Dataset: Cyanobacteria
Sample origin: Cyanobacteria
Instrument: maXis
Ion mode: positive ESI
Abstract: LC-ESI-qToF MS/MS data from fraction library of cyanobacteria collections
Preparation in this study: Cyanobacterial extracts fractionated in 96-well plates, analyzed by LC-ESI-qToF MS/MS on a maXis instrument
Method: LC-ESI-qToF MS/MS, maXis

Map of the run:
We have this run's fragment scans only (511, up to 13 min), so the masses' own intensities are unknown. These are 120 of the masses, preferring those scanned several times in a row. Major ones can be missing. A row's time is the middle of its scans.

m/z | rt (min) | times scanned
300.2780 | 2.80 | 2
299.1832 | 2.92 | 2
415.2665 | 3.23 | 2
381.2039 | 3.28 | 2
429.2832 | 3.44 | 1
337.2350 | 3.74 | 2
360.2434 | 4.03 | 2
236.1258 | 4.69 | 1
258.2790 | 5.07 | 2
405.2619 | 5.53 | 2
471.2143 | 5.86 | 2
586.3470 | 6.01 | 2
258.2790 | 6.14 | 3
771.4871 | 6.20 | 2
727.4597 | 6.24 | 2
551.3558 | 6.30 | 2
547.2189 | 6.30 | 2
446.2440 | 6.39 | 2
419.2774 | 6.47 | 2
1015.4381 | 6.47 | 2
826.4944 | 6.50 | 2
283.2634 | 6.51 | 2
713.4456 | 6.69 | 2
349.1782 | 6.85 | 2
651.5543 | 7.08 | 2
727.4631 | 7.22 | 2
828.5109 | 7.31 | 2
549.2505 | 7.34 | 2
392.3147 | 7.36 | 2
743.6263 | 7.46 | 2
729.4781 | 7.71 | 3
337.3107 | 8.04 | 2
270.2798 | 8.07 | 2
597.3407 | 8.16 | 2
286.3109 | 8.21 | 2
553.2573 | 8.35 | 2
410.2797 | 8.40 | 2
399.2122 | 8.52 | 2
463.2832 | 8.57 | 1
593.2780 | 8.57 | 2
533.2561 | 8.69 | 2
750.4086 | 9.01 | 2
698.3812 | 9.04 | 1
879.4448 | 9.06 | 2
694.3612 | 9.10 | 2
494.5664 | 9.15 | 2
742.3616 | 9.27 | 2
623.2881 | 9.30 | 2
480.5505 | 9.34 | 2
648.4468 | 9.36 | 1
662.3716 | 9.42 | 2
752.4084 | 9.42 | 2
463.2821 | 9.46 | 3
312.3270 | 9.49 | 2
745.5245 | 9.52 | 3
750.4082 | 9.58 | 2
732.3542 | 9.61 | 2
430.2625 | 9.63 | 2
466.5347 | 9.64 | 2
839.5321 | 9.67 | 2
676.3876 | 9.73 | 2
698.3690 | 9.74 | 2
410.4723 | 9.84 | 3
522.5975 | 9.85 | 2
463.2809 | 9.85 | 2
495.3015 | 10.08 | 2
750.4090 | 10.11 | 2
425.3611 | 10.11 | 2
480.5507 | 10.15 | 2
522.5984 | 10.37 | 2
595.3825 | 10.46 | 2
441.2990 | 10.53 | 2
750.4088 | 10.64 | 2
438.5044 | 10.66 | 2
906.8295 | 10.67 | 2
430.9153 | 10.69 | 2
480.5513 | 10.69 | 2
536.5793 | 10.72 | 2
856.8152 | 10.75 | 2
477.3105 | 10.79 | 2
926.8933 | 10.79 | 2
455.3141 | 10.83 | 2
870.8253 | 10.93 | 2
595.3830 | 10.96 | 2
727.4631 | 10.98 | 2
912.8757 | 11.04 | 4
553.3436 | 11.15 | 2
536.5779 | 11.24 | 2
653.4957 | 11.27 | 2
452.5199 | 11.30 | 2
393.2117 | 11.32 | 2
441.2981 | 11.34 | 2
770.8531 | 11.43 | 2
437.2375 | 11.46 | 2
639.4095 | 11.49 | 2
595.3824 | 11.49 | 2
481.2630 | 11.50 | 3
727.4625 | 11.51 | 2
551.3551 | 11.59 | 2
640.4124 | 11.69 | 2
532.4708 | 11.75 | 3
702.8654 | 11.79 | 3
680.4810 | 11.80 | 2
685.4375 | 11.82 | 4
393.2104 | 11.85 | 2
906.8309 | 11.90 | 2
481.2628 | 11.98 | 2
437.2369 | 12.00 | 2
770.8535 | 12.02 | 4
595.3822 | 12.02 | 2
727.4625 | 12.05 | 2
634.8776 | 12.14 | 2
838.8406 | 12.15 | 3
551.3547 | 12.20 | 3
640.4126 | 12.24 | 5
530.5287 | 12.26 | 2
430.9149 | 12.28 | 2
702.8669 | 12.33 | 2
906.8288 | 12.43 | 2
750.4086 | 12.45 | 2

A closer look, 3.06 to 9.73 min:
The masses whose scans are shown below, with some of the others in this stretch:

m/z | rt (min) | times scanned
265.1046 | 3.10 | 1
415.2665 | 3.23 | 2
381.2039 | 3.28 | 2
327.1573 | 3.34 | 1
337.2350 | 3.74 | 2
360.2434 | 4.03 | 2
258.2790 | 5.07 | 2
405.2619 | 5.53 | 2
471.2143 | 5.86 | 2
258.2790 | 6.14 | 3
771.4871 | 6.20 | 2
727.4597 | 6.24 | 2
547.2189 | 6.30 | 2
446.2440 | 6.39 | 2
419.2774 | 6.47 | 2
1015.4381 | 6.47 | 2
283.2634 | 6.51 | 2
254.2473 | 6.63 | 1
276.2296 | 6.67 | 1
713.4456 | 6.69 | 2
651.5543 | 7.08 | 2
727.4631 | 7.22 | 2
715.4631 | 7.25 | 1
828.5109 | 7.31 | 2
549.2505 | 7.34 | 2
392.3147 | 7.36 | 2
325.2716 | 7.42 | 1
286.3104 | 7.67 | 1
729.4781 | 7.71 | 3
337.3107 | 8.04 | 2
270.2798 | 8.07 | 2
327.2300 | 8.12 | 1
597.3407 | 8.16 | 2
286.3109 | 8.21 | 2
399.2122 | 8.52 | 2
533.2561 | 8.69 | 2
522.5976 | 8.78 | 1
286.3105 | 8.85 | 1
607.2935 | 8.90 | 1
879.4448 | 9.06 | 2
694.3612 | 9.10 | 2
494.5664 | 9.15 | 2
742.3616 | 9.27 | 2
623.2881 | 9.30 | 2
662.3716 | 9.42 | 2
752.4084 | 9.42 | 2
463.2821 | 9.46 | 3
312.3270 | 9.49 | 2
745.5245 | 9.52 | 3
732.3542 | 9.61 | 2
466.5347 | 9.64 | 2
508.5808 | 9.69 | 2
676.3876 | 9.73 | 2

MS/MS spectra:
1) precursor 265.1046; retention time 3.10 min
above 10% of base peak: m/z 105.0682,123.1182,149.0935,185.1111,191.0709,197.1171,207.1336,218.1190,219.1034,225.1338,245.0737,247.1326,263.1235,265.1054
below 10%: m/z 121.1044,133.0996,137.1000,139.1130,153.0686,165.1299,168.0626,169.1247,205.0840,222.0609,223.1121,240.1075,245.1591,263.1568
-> Best ion formula, uncertain: C12H18NaO5+. This spectrum alone may not be enough to confirm it.

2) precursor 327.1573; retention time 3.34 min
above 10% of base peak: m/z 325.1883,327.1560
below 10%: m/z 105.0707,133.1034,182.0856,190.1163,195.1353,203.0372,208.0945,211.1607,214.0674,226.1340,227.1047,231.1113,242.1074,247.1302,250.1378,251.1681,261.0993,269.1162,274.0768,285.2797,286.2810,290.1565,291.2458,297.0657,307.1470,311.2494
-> Best ion formula, uncertain: C18H24NaO4+. Another ion of the same compound would help confirm this.

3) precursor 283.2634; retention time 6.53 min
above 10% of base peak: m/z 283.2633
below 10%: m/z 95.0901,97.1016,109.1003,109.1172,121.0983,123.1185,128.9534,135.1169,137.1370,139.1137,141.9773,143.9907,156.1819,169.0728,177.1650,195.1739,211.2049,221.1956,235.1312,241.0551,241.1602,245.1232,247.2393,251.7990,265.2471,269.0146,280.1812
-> Composition C18H35O2+; not identified further. A better scan would help confirm this.

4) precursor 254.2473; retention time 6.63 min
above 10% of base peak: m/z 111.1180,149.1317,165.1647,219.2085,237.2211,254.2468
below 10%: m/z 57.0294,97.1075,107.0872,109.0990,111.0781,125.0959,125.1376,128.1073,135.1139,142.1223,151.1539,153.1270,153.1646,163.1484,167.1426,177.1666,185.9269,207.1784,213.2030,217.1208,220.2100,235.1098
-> Best ion formula, uncertain: C16H32NO+.

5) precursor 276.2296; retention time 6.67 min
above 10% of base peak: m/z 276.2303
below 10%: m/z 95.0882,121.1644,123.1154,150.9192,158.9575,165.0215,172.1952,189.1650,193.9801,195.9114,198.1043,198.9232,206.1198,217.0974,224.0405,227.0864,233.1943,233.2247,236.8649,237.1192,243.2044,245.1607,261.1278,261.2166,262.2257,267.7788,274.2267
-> Best ion formula, uncertain: C16H31NNaO+. Another ion of the same compound would help confirm this.

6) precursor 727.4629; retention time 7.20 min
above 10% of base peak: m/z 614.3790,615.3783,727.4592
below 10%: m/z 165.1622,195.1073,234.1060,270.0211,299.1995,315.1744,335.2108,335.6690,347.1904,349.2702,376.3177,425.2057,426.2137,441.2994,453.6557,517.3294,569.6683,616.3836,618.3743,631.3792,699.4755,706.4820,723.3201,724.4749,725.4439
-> Ion C38H64N4NaO8+, likely [M+Na]+ of C38H64N4O8; structure open. Estimated probability 0.89. Likely class: Peptidomimetics. A better scan would help confirm this.
Assigned peaks: 195.1073 C5H15N4O4+; 727.4592 C38H64N4NaO8+ (precursor)

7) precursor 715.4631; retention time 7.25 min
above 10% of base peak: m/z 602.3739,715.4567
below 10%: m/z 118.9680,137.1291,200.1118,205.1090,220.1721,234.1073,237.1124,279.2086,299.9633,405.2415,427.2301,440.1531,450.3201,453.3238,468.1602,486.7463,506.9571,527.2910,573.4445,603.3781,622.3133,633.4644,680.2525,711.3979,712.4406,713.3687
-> Ion C37H64N4NaO8+, likely [M+Na]+ of C37H64N4O8; structure open. A better scan would help confirm this. Estimated probability 0.85.
Ranked candidates for C37H64N4O8 [M+Na]+: CCCCCCC1OC(=O)C(C(C)C)N(C)C(=O)C2CCCN2C(=O)C(C(C)C)OC(=O)C(C(C)C)N(C)C(=O)C(C(C)C)NC(=O)C1C (in silico) (0.05); Veraguamide I, (rel)-, CCCCCC1OC(=O)C(C(C)C)N(C)C(=O)C2CCCN2C(=O)C(C(C)CC)OC(=O)C(C(C)C)N(C)C(=O)C(C(C)C)N=C(O)C1C (0.05); CCCCCC1OC(=O)C(C(C)C)N(C)C(=O)C2CCCN2C(=O)C(C(C)C)OC(=O)C(C(C)CC)N(C)C(=O)C(C(C)C)NC(=O)C1C (in silico) (0.04); other (0.86)

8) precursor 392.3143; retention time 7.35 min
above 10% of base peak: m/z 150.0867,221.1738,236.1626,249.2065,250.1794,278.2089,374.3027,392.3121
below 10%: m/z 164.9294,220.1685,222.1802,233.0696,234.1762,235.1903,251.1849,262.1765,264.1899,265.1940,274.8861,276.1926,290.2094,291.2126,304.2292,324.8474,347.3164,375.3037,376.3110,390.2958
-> Best ion formula, uncertain: C24H42NO3+. A better scan would help confirm this.

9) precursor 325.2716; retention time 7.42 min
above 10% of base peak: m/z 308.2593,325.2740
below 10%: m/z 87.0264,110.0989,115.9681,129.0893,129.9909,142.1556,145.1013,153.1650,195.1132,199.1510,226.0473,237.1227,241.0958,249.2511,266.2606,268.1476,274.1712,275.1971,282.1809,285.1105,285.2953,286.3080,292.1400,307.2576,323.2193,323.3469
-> Best ion formula, uncertain: C20H37O3+. Possibly formed in the source.

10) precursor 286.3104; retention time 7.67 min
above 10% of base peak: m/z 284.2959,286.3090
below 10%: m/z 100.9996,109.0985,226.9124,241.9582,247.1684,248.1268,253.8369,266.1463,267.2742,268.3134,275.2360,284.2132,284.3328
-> Composition C18H40NO+; not identified further. A better scan would help confirm this.

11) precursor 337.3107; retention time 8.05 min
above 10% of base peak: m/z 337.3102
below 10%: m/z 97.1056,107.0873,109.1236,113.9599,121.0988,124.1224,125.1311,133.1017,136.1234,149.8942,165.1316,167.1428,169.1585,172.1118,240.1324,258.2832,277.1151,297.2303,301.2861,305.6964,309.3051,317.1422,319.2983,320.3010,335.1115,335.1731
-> Best ion formula, uncertain: C22H41O2+.

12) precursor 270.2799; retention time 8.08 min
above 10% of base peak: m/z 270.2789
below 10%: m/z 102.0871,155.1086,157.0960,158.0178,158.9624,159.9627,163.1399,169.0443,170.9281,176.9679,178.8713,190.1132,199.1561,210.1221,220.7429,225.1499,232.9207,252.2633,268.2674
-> Best ion formula, uncertain: C17H36NO+. A better scan would help confirm this.

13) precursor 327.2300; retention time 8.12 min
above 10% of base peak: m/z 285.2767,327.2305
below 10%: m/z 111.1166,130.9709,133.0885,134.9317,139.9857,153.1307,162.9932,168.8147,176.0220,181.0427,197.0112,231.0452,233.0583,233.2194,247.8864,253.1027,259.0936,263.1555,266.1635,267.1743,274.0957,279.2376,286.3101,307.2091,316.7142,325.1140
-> Best ion formula, uncertain: C20H32NaO2+. Another ion of the same compound would help confirm this.

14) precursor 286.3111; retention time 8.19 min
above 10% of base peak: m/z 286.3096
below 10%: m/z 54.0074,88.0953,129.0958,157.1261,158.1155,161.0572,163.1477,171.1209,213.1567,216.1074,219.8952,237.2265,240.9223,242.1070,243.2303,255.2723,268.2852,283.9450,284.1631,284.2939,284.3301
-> Best ion formula, uncertain: C18H40NO+. A better scan would help confirm this.

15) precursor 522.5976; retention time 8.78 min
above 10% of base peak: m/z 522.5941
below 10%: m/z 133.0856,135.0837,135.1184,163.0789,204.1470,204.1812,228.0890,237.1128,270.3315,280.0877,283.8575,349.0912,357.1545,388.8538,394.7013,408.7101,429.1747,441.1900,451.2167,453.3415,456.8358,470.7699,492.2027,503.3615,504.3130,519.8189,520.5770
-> Best ion formula, uncertain: C36H76N+. A better scan would help confirm this.

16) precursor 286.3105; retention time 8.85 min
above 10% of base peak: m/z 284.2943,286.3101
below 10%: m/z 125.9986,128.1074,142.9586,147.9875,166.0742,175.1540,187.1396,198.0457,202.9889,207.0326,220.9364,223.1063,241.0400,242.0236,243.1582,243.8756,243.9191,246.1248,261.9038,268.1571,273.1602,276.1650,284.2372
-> Best ion formula, uncertain: C18H40NO+.

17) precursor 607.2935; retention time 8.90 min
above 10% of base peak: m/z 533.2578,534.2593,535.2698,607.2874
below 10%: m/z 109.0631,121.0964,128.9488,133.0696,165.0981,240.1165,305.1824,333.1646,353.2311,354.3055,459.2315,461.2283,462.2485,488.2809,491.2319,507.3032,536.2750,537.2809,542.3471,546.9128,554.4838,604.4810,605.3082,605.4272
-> Best ion formula, uncertain: C36H39N4O5+. Another ion of the same compound would help confirm this. Estimated probability 0.60.
Assigned peaks: 121.0964 C4H13N2O2+; 165.0981 C4H13N4O3+; 333.1646 C26H21+; 462.2485 C31H32N3O+; 507.3032 C34H39N2O2+ loss of C2N2O3; 533.2578 C33H33N4O3+ loss of C3H6O2; 535.2698 C33H35N4O3+ loss of C3H4O2; 607.2874 C36H39N4O5+ (precursor)

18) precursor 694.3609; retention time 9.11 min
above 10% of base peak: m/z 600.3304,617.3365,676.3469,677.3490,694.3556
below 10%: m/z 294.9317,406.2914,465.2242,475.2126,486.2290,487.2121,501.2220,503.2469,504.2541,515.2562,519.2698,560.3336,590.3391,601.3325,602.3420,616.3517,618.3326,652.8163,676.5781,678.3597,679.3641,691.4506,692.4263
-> Ion C40H48N5O6+, likely [M+H]+ of C40H47N5O6; structure open. Estimated probability 0.80.
Assigned peaks: 676.3469 C40H46N5O5+ loss of H2O; 694.3556 C40H48N5O6+ (precursor)

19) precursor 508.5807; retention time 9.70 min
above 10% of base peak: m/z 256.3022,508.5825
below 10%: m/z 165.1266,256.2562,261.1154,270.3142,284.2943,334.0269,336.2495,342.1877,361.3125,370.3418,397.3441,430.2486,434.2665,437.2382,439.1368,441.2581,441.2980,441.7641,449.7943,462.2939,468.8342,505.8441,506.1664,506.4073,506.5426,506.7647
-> Best ion formula, uncertain: C35H74N+.

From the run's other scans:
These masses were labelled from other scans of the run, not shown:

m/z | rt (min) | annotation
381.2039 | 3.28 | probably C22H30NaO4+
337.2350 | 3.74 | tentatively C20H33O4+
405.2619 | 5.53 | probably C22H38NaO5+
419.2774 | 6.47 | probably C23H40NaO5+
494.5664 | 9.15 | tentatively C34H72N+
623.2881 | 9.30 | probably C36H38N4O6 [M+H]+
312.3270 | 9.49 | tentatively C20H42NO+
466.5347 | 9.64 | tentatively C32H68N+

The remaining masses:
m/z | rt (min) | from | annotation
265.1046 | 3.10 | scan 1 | tentatively C12H18NaO5+
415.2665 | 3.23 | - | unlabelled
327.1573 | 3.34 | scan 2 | tentatively C18H24NaO4+
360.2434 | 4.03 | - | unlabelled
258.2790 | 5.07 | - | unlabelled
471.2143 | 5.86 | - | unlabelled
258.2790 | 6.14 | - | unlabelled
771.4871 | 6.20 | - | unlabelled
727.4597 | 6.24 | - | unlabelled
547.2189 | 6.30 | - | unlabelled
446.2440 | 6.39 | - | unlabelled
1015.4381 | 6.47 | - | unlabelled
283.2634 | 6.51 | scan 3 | probably C18H35O2+
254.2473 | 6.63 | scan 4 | tentatively C16H32NO+
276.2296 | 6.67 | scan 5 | tentatively C16H31NNaO+
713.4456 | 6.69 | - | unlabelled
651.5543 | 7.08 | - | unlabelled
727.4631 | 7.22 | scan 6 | probably C38H64N4O8 [M+Na]+
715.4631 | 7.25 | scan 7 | probably C37H64N4O8 [M+Na]+
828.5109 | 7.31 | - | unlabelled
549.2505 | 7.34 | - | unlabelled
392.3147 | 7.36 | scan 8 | tentatively C24H42NO3+
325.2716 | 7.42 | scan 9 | tentatively C20H37O3+
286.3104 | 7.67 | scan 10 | probably C18H40NO+
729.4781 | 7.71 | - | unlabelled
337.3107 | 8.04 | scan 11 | tentatively C22H41O2+
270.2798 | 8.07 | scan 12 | tentatively C17H36NO+
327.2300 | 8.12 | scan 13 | tentatively C20H32NaO2+
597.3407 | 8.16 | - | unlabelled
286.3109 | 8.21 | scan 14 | tentatively C18H40NO+
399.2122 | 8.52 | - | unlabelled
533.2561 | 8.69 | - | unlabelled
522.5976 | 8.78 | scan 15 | tentatively C36H76N+
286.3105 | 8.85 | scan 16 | tentatively C18H40NO+
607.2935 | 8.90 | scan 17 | tentatively C36H39N4O5+
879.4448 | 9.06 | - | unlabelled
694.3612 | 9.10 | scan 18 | probably C40H47N5O6 [M+H]+
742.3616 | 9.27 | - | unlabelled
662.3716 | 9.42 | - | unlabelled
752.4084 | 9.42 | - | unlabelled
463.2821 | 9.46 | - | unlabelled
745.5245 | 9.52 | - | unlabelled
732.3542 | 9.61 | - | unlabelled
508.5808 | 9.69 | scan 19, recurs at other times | tentatively C35H74N+ (perhaps background, or a peak's tail)
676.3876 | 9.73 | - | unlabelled